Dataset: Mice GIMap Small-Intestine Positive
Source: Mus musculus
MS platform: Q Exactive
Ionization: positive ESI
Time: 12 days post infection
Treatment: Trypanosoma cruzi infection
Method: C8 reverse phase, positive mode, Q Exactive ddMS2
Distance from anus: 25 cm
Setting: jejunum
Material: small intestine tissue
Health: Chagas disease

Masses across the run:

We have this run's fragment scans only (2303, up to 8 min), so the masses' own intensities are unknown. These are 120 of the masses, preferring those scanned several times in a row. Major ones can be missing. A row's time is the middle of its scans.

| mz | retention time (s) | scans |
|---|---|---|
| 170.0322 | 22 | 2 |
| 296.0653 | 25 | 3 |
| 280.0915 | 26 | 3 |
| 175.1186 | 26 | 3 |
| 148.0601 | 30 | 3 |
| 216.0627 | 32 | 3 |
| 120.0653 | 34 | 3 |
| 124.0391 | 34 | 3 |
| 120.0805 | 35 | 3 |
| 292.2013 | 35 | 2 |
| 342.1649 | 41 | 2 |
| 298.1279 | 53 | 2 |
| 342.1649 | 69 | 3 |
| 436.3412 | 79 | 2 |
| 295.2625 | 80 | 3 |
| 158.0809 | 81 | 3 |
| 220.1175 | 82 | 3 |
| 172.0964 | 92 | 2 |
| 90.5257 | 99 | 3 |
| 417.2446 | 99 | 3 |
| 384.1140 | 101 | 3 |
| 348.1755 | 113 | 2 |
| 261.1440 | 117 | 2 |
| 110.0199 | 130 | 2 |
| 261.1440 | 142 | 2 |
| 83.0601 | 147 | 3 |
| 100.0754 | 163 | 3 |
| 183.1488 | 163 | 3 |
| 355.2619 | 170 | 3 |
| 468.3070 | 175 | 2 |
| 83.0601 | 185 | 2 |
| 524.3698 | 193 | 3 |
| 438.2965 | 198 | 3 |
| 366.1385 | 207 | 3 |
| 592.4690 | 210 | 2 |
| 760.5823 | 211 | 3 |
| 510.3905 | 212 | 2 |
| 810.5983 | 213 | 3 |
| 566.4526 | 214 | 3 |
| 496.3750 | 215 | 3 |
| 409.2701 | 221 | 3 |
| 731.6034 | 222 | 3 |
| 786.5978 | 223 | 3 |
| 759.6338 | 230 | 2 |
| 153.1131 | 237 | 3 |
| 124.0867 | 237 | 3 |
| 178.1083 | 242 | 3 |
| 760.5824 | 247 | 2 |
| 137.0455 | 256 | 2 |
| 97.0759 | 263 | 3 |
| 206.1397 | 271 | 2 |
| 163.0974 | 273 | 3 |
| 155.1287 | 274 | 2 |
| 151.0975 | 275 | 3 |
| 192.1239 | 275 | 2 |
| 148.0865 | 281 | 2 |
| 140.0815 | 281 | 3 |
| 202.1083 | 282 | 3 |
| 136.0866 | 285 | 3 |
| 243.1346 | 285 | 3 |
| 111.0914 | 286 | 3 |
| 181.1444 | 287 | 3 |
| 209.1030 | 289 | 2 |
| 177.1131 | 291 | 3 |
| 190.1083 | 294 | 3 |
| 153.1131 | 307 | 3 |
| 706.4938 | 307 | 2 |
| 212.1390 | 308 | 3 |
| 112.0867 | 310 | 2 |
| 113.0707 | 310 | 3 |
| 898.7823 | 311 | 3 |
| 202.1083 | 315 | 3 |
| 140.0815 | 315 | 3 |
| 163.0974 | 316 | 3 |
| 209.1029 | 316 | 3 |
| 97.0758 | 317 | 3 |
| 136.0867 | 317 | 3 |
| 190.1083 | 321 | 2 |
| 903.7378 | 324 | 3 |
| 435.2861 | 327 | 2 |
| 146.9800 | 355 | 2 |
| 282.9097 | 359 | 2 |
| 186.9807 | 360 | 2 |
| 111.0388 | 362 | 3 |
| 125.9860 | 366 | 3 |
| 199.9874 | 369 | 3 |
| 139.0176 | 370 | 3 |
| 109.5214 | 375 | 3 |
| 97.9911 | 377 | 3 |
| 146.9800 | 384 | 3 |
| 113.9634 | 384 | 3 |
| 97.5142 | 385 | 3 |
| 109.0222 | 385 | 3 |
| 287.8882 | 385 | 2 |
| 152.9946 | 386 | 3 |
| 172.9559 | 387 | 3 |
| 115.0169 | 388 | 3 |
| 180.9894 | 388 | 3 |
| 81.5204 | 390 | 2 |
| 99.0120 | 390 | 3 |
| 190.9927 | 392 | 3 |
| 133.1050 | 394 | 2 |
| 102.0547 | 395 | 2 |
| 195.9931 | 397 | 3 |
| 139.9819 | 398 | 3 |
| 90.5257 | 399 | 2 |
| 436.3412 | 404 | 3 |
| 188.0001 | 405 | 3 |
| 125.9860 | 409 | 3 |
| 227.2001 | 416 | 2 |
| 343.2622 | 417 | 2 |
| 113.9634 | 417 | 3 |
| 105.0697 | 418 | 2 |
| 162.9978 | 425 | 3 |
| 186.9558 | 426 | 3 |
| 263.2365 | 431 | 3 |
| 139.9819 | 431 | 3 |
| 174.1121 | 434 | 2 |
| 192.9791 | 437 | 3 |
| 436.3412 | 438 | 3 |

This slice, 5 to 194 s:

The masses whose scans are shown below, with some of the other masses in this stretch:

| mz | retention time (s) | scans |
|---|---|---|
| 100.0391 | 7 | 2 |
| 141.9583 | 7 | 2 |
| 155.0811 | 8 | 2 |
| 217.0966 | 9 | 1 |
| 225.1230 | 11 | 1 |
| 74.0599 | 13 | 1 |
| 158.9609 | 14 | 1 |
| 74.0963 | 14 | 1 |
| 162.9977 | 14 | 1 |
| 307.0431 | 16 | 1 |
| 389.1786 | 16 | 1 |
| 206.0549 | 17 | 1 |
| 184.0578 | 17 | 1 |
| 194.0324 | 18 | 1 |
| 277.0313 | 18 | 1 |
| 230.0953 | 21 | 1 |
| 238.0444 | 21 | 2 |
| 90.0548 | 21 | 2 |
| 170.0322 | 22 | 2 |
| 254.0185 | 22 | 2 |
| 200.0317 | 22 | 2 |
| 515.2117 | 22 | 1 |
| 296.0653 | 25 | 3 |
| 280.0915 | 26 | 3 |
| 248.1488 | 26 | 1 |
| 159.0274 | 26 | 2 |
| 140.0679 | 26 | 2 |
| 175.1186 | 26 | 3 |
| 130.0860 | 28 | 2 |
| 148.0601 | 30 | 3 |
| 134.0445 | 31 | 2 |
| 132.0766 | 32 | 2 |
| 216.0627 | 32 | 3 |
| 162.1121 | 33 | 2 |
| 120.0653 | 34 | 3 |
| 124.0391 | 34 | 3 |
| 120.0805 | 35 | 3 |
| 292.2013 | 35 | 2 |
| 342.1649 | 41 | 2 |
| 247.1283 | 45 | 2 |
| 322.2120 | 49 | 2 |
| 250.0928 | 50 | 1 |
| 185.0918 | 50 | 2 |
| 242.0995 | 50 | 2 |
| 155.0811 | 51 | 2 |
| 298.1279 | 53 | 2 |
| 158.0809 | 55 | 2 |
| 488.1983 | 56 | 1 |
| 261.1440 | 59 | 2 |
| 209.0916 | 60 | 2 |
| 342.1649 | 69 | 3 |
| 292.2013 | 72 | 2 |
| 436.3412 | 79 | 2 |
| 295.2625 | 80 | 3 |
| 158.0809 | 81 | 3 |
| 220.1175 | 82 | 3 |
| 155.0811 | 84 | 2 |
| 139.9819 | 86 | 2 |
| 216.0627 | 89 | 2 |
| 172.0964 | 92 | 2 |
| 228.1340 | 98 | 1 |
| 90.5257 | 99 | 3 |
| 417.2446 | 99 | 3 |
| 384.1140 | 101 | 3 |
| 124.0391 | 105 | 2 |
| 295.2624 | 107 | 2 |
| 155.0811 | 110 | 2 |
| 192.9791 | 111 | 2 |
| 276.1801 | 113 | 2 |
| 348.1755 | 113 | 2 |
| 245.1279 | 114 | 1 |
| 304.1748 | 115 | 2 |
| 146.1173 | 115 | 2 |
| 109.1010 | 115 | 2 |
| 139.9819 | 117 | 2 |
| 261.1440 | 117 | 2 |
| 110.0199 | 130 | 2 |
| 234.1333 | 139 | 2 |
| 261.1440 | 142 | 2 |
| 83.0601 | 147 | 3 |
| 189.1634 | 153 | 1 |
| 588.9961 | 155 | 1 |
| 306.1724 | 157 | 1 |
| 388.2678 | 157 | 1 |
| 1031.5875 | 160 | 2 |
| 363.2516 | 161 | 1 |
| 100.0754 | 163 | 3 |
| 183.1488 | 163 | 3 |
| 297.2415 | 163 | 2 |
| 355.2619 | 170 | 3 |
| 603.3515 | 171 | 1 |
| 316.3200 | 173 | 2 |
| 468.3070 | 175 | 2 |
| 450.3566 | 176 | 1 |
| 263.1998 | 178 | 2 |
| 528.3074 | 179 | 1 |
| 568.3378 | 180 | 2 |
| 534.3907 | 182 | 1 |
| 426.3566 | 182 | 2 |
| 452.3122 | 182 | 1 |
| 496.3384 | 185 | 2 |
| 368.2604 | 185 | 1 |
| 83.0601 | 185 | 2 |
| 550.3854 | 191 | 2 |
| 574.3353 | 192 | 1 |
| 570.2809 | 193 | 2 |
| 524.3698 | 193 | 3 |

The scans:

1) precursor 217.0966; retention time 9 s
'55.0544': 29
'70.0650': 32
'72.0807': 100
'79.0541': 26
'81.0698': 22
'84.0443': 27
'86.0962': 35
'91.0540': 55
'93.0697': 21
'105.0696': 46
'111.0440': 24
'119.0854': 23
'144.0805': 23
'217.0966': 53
Tentative composition C12H13N2O2+. Estimated probability 0.54.

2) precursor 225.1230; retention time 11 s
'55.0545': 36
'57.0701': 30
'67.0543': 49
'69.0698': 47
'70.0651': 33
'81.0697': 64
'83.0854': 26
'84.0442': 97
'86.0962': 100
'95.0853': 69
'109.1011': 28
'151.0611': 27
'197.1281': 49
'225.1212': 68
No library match. Formula candidates: C11H17N2O3+ 0.74. If right, neutral C11H16N2O3, [M+H]+. Losses from the precursor: CO to 197.1281. Low-mass fragments fit 95.0853 C7H11+, 86.0962 C5H12N+, 84.0442 C4H6NO+, 81.0697 C6H9+, 67.0543 C5H7+. Often a marker: 86.0962 (leucine or isoleucine immonium), 84.0442 (glutamate or glutamine fragment); isomers are possible.

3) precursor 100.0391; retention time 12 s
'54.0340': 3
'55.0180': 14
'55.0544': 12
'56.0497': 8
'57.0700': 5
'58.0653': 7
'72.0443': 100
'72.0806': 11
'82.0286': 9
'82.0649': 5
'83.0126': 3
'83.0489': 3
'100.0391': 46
Tentatively Succinimide, O=C1CCC(=O)N1 (C4H5NO2, [M+H]+). Estimated probability 0.56.
Possible structures for C4H5NO2 [M+H]+ (probability): Succinimide, O=C1CCC(=O)N1, p=56%; 5-iminooxolan-2-one, N=C1CCC(=O)O1, p=12%; other, p=32%

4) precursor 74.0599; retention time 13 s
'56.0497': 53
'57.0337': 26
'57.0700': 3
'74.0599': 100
Tentatively Aminoacetone, CC(=O)CN (C3H7NO, [M+H]+). Estimated probability 0.52.
Possible structures for C3H7NO [M+H]+ (probability): Aminoacetone, CC(=O)CN, p=52%; other, p=48%

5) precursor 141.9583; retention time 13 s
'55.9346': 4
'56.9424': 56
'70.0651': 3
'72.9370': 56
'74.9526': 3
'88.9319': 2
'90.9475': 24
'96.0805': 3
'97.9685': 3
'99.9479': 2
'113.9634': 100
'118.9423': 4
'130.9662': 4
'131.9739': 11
Reads as inorganic or metal-containing ion. Estimated probability 0.80.

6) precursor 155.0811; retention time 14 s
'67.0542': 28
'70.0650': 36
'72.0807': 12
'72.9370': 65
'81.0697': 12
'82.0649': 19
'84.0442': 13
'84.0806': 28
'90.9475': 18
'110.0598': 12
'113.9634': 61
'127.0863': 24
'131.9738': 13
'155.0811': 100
C7H11N2O2+; most likely C7H10N2O2 as [M+H]+. No structure assigned. Estimated probability 0.78.
Possible structures for C7H10N2O2 [M+H]+ (probability): Cyclo-prolylglycine, O=C1NCC(=O)N2CCCC12, p=11%; THAZ, O=c1[nH]oc2c1CCNCC2, p=4%; other, p=85%

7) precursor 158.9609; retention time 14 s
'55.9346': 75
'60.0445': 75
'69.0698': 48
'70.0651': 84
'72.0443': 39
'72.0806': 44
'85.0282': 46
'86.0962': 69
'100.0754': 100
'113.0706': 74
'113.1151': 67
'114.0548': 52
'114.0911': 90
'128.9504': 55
Probably not a sample metabolite as such: iron adduct ion, FeC3H5NO3+. This scan alone may not settle the call. Estimated probability 0.95.

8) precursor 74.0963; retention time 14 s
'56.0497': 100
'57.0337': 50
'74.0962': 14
Tentative composition C4H12N+.

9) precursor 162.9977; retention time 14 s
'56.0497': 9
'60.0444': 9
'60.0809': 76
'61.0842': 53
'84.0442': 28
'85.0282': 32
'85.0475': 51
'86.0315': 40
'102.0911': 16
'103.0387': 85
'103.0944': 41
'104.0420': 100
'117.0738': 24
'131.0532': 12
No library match. No confident formula.

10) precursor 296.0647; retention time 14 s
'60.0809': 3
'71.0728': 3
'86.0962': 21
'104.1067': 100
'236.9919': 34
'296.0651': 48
[M+K]+ of C8H20NO6P, probably Glycero-3-phosphocholine, C[N+](C)(C)CCOP(=O)([O-])OCC(O)CO. Estimated probability 0.87.
Possible structures for C8H20NO6P [M+K]+ (probability): Glycero-3-phosphocholine, C[N+](C)(C)CCOP(=O)([O-])OCC(O)CO, p=87%; other, p=13%

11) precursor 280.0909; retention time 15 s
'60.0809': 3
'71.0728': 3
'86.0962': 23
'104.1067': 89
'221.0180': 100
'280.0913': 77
Elutes with scan 10, and the two masses fit one molecule, C8H20NO6P, as [M+K]+ there and [M+Na]+ here. Putatively Glycero-3-phosphocholine (C8H20NO6P, [M+Na]+): O(CC(O)CO)P(=O)([O-])OCC[N+](C)(C)C

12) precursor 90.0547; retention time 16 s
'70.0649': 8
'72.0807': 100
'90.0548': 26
The ion is C3H8NO2+. Some main peaks are unassigned, so the spectrum may be mixed.

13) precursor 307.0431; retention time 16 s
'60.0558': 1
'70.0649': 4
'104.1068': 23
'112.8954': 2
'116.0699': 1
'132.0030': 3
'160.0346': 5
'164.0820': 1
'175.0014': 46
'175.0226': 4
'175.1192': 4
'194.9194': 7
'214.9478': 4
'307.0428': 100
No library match. No confident formula. Losses from the precursor: C5H8O4 to 175.0014. Low-mass fragments fit 104.1068 C5H14NO+, 70.0649 C4H8N+. Often a marker: 104.1068 (choline); isomers are possible.

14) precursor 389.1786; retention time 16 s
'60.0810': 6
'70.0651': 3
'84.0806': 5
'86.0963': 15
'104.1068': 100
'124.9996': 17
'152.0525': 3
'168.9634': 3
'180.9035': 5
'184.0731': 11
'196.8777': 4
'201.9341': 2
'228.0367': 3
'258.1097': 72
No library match. No confident formula. Low-mass fragments fit 104.1068 C5H14NO+, 86.0963 C5H12N+, 60.0810 C3H10N+. Often a marker: 104.1068 (choline); isomers are possible.

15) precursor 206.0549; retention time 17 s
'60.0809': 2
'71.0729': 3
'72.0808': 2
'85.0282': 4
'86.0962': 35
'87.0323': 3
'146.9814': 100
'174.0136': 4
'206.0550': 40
[M+Na]+ of C5H14NO4P, probably Phosphocholine, C[N+](C)(C)CCOP(=O)([O-])O. Estimated probability 0.90. Class: Organic phosphoric acids and derivatives.
Possible structures for C5H14NO4P [M+Na]+ (probability): Phosphocholine, C[N+](C)(C)CCOP(=O)([O-])O, p=90%; other, p=10%

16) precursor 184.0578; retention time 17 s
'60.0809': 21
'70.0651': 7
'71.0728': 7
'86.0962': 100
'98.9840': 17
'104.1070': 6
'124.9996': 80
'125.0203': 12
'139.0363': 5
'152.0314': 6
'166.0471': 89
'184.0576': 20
Tentative composition C6H11NNaO4+.

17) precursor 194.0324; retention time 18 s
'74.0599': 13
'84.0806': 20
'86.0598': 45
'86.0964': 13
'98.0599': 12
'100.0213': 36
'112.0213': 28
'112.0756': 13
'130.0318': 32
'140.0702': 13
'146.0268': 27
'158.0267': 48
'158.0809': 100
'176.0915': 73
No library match. No confident formula. Low-mass fragments fit 86.0598 C4H8NO+, 74.0599 C3H8NO+.

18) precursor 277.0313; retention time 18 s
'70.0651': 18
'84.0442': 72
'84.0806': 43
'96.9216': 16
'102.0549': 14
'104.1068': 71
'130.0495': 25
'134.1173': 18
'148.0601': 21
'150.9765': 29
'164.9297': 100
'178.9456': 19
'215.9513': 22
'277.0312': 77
Reads as inorganic or metal-containing ion. This scan alone may not settle the call. Estimated probability 0.78.

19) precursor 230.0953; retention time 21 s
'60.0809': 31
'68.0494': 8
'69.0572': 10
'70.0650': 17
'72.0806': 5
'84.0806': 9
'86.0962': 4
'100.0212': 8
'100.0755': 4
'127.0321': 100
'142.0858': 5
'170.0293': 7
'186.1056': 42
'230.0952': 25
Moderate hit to Ergothioneine, C[N+](C)(C)C(Cc1c[nH]c(=S)[nH]1)C(=O)O; C9H16N3O2S as [M]+. The formula is firmer than the structure.

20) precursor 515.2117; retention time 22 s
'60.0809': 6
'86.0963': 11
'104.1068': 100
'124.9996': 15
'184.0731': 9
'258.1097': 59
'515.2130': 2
Appears at about the same time as scan 10, and together they fit one molecule, C8H20NO6P, as [M+K]+ there and [2M+H]+ here. So this ion is probably C16H41N2O12P2+.

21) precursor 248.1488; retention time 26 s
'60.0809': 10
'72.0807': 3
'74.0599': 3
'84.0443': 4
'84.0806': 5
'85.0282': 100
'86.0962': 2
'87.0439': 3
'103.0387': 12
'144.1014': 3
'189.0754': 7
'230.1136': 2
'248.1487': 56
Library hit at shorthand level: CAR 4:0;O | C11H21NO5 | [M+H]+. The places of the oxygens and of any double bond are not determined.

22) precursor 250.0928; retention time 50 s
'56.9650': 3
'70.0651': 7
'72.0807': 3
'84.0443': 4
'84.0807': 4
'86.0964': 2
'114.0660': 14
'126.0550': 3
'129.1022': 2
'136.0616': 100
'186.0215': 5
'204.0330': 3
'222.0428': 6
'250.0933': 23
The ion is C10H12N5O3+. Another ion of the same compound would help confirm this. Estimated probability 0.96.

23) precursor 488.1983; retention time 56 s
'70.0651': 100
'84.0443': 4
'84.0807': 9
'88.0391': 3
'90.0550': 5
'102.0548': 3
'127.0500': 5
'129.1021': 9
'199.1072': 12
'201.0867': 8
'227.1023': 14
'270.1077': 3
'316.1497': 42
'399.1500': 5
C19H30N5O10+; most likely C19H29N5O10 as [M+H]+. No structure assigned. Estimated probability 0.91. Class: Polypeptides.
Possible structures for C19H29N5O10 [M+H]+ (probability): CC(NC(=O)C(CCC(=O)O)NC(=O)C1CCCN1C(=O)C(CC(=O)O)NC(=O)CN)C(=O)O (in silico), p=17%; other, p=83%

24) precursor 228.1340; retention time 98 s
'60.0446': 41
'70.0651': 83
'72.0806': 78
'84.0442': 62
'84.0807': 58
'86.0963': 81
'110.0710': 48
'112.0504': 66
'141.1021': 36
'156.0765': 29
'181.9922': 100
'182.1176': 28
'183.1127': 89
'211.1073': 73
The ion is C10H18N3O3+. Estimated probability 0.99. Class: Carboxylic acids and derivatives.
Possible structures for C10H17N3O3 [M+H]+ (probability): Cordycedipeptide A, CCC(C)C1NC(=O)C(CC(N)=O)NC1=O, p=10%; CC(C)C1NC(=O)C(CCC(N)=O)NC1=O (in silico), p=9%; CC(C)CC1NC(=O)C(CC(N)=O)NC1=O, p=7%; other, p=74%

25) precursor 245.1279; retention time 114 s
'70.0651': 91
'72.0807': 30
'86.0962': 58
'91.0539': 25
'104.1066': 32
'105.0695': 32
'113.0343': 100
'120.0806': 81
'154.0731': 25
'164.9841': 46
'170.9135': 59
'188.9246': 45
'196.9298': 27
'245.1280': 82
C14H17N2O2+; most likely C14H16N2O2 as [M+H]+. No structure assigned. Estimated probability 0.95.
Possible structures for C14H16N2O2 [M+H]+ (probability): cyclo(L-Phe-D-Pro), O=C1NC(Cc2ccccc2)C(=O)N2CCCC12, p=16%; other, p=84%

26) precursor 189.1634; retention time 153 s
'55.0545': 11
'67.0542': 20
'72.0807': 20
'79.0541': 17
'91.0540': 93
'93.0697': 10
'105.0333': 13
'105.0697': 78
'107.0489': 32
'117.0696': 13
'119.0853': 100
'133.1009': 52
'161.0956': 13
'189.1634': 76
The ion is C14H21+. Estimated probability 1.00.

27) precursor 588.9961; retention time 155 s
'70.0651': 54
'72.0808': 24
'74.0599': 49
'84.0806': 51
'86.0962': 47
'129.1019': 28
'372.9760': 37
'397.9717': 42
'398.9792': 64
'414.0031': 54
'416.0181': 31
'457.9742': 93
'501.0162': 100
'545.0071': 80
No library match. No confident formula. Losses from the precursor: CO2 to 545.0071. Low-mass fragments fit 129.1019 C6H13N2O+, 86.0962 C5H12N+, 84.0806 C5H10N+, 74.0599 C3H8NO+, 70.0651 C4H8N+. Often a marker: 86.0962 (leucine or isoleucine immonium), 84.0806 (lysine or pipecolate immonium), 70.0651 (proline immonium); isomers are possible.

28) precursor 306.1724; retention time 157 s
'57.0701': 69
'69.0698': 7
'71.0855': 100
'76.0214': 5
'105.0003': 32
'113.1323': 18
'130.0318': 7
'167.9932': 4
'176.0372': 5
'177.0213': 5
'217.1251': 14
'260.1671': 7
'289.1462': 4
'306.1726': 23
The ion is C14H28NO4S+. Estimated probability 1.00.

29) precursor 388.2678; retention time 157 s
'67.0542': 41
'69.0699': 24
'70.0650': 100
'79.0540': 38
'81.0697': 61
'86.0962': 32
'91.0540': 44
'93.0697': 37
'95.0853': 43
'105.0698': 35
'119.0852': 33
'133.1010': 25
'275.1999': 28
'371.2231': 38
The ion is C20H38NO6+. Estimated probability 0.90.

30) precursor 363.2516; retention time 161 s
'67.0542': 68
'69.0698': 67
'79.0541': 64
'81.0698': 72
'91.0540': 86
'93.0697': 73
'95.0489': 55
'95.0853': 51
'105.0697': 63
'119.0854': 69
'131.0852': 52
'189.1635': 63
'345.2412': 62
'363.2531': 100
The ion is C22H35O4+. Estimated probability 0.99.
Possible structures for C22H36O5 [M+H-H2O]+ (probability): Dihomo-PGI2, CCCCCC(O)C=CC1C(O)CC2OC(=CCCCCCC(=O)O)CC21, p=8%; other, p=92%

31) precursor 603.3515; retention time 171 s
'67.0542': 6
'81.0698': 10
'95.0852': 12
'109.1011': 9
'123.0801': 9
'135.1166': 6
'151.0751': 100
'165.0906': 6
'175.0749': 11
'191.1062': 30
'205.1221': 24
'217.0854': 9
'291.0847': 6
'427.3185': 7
The ion is C34H51O9+. Estimated probability 0.92.

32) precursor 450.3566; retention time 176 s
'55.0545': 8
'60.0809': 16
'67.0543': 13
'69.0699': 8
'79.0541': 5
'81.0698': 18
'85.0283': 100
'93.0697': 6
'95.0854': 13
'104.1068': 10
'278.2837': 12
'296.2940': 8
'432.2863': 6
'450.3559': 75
The ion is C27H48NO4+. Estimated probability 1.00.

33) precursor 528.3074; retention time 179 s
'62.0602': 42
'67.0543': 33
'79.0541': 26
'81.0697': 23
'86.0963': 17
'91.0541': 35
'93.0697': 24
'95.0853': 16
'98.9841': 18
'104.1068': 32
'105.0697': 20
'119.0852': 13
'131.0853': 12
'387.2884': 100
LPE 22:5, C27H46NO7P, [M+H]+; lysophosphatidylethanolamine by its class-specific fragments.

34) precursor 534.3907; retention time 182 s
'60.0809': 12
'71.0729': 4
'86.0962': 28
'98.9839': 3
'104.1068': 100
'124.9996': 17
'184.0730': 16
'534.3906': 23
The ion is C28H57NO6P+. Estimated probability 0.99. Class: Glycerophospholipids.

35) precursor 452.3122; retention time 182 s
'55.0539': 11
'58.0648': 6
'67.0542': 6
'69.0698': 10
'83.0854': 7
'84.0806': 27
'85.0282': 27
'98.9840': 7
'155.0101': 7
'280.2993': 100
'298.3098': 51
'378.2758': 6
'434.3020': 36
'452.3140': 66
Lipid LPE O-17:1 (C22H46NO6P, [M+H]+); chains and positions are not fixed. Estimated probability 0.96.

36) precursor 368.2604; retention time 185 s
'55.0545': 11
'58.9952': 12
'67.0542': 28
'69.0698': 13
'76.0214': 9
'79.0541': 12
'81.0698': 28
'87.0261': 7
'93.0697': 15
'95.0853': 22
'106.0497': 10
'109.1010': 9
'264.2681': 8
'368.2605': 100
C21H38NO2S+; most likely C21H37NO2S as [M+H]+. No structure assigned. Estimated probability 0.78.
Possible structures for C21H37NO2S [M+H]+ (probability): CCCCCC=CCC=CCCCCCCCC1NC(C(=O)O)CS1 (in silico), p=22%; other, p=78%

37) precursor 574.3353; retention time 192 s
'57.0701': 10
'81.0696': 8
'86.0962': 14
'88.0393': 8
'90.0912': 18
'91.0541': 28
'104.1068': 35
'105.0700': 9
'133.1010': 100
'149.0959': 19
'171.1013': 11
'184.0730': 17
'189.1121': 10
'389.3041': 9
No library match. Formula candidates: C32H48NO8+ 0.71. Low-mass fragments fit 149.0959 C10H13O+, 133.1010 C10H13+, 104.1068 C5H14NO+, 91.0541 C7H7+, 90.0912 C4H12NO+. Often a marker: 104.1068 (choline), 91.0541 (benzyl or tropylium); isomers are possible.

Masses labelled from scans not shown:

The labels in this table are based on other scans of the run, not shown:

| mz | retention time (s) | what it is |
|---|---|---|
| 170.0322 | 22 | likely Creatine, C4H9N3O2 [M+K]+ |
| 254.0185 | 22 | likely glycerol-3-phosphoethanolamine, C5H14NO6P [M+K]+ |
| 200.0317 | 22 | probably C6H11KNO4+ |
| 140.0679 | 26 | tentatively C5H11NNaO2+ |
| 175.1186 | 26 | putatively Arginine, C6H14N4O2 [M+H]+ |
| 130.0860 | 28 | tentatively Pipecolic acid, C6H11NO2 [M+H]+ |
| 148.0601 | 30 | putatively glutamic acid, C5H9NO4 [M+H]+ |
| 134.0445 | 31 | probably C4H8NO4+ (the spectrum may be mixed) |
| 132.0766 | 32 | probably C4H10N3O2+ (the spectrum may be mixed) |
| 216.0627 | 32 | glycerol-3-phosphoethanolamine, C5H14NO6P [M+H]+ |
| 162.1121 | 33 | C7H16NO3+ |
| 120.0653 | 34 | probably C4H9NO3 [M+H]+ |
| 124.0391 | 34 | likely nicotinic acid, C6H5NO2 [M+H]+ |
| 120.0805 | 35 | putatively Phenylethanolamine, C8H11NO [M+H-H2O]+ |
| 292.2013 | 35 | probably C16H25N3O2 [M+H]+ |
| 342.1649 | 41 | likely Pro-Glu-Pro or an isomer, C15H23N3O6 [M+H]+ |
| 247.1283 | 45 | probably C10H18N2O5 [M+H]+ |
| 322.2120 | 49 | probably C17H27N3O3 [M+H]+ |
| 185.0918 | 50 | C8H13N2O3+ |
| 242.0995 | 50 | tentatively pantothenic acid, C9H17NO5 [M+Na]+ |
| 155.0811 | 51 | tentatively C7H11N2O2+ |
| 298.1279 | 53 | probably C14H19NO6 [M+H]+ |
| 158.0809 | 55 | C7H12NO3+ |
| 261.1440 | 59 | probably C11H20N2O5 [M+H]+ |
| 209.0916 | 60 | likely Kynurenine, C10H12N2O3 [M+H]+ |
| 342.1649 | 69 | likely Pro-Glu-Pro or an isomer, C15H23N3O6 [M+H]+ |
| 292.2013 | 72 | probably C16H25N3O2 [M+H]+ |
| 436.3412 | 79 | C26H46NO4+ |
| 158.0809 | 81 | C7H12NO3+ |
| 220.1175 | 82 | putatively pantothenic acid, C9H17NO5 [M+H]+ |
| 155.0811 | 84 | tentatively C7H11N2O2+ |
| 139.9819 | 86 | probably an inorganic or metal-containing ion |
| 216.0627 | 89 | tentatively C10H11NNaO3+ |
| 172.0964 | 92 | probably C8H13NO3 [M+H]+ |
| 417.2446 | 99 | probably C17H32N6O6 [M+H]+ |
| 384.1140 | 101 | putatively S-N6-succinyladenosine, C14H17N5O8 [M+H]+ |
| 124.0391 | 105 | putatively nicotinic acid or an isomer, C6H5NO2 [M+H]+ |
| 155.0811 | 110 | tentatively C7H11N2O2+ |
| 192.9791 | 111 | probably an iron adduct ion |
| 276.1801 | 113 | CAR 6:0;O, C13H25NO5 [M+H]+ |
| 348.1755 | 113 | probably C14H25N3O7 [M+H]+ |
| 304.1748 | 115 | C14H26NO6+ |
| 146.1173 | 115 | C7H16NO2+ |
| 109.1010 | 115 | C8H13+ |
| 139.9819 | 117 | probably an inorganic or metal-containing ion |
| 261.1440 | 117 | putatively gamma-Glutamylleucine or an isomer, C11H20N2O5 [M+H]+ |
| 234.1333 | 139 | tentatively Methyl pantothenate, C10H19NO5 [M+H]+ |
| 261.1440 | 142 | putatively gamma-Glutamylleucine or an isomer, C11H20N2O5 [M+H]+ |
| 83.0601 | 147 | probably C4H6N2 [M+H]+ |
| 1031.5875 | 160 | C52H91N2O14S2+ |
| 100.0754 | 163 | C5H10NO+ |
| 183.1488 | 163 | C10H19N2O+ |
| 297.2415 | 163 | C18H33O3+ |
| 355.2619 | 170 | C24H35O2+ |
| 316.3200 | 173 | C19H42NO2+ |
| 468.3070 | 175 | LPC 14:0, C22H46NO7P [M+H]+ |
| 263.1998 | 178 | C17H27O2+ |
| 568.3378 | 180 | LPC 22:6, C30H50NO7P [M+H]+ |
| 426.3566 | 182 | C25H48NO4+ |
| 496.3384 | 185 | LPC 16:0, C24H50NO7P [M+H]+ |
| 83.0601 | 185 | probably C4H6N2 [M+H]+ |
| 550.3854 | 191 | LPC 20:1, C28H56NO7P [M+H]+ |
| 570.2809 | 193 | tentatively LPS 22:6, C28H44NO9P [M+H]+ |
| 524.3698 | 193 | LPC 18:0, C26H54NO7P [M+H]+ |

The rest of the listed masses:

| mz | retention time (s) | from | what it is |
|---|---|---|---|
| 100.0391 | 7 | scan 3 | tentatively Succinimide, C4H5NO2 [M+H]+ |
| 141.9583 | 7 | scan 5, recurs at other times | probably an inorganic or metal-containing ion (perhaps background, or a peak's tail) |
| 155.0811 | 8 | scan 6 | probably C7H10N2O2 [M+H]+ |
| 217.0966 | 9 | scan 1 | tentatively C12H13N2O2+ |
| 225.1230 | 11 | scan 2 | not assigned |
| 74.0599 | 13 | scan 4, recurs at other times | tentatively Aminoacetone, C3H7NO [M+H]+ (perhaps background, or a peak's tail) |
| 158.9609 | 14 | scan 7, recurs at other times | probably an iron adduct ion (perhaps background, or a peak's tail) |
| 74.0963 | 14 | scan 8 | tentatively C4H12N+ |
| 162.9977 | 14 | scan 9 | not assigned |
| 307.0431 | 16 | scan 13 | not assigned |
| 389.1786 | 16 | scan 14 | not assigned |
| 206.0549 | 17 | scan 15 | likely Phosphocholine, C5H14NO4P [M+Na]+ |
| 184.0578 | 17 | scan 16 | tentatively C6H11NNaO4+ |
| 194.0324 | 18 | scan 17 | not assigned |
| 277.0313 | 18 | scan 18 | probably an inorganic or metal-containing ion |
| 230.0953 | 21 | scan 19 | tentatively Ergothioneine or an isomer, C9H16N3O2S [M]+ |
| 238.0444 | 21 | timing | probably [M+Na]+ of the molecule that gives 254.0185 (likely glycerol-3-phosphoethanolamine) |
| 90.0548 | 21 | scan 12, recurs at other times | probably C3H8NO2+ (the spectrum may be mixed) (perhaps background, or a peak's tail) |
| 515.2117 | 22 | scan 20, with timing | probably [2M+H]+ of the molecule that gives 280.0915 (putatively Glycero-3-phosphocholine) |
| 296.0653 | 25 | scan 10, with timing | probably [M+K]+ of the molecule that gives 280.0915 (putatively Glycero-3-phosphocholine) |
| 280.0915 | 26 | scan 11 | putatively Glycero-3-phosphocholine, C8H20NO6P [M+Na]+ |
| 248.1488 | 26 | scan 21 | putatively CAR 4:0;O, C11H21NO5 [M+H]+ |
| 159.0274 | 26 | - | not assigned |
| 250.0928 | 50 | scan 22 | probably C10H12N5O3+ |
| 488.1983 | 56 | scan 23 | probably C19H29N5O10 [M+H]+ |
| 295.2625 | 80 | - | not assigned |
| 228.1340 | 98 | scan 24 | C10H18N3O3+ |
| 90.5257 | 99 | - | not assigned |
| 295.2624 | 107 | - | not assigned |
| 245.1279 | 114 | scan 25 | probably C14H16N2O2 [M+H]+ |
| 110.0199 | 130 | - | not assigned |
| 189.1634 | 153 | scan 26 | C14H21+ |
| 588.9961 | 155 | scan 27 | not assigned |
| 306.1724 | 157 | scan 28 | C14H28NO4S+ |
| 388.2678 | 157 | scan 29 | C20H38NO6+ |
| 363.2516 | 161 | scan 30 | C22H35O4+ |
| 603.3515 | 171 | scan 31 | C34H51O9+ |
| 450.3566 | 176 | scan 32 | C27H48NO4+ |
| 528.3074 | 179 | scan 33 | LPE 22:5, C27H46NO7P [M+H]+ |
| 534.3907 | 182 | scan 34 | C28H57NO6P+ |
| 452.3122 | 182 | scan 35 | LPE O-17:1, C22H46NO6P [M+H]+ |
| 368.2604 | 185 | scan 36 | probably C21H37NO2S [M+H]+ |
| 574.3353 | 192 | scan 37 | not assigned |

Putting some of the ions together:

- At 22 s, 2 masses probably come from one molecule, likely glycerol-3-phosphoethanolamine (C5H14NO6P): 254.0185 [M+K]+ and 238.0444 [M+Na]+.
- At 26 s, 3 masses probably come from one molecule, putatively Glycero-3-phosphocholine (C8H20NO6P): 280.0915 [M+Na]+, 296.0653 [M+K]+ and 515.2117 [2M+H]+.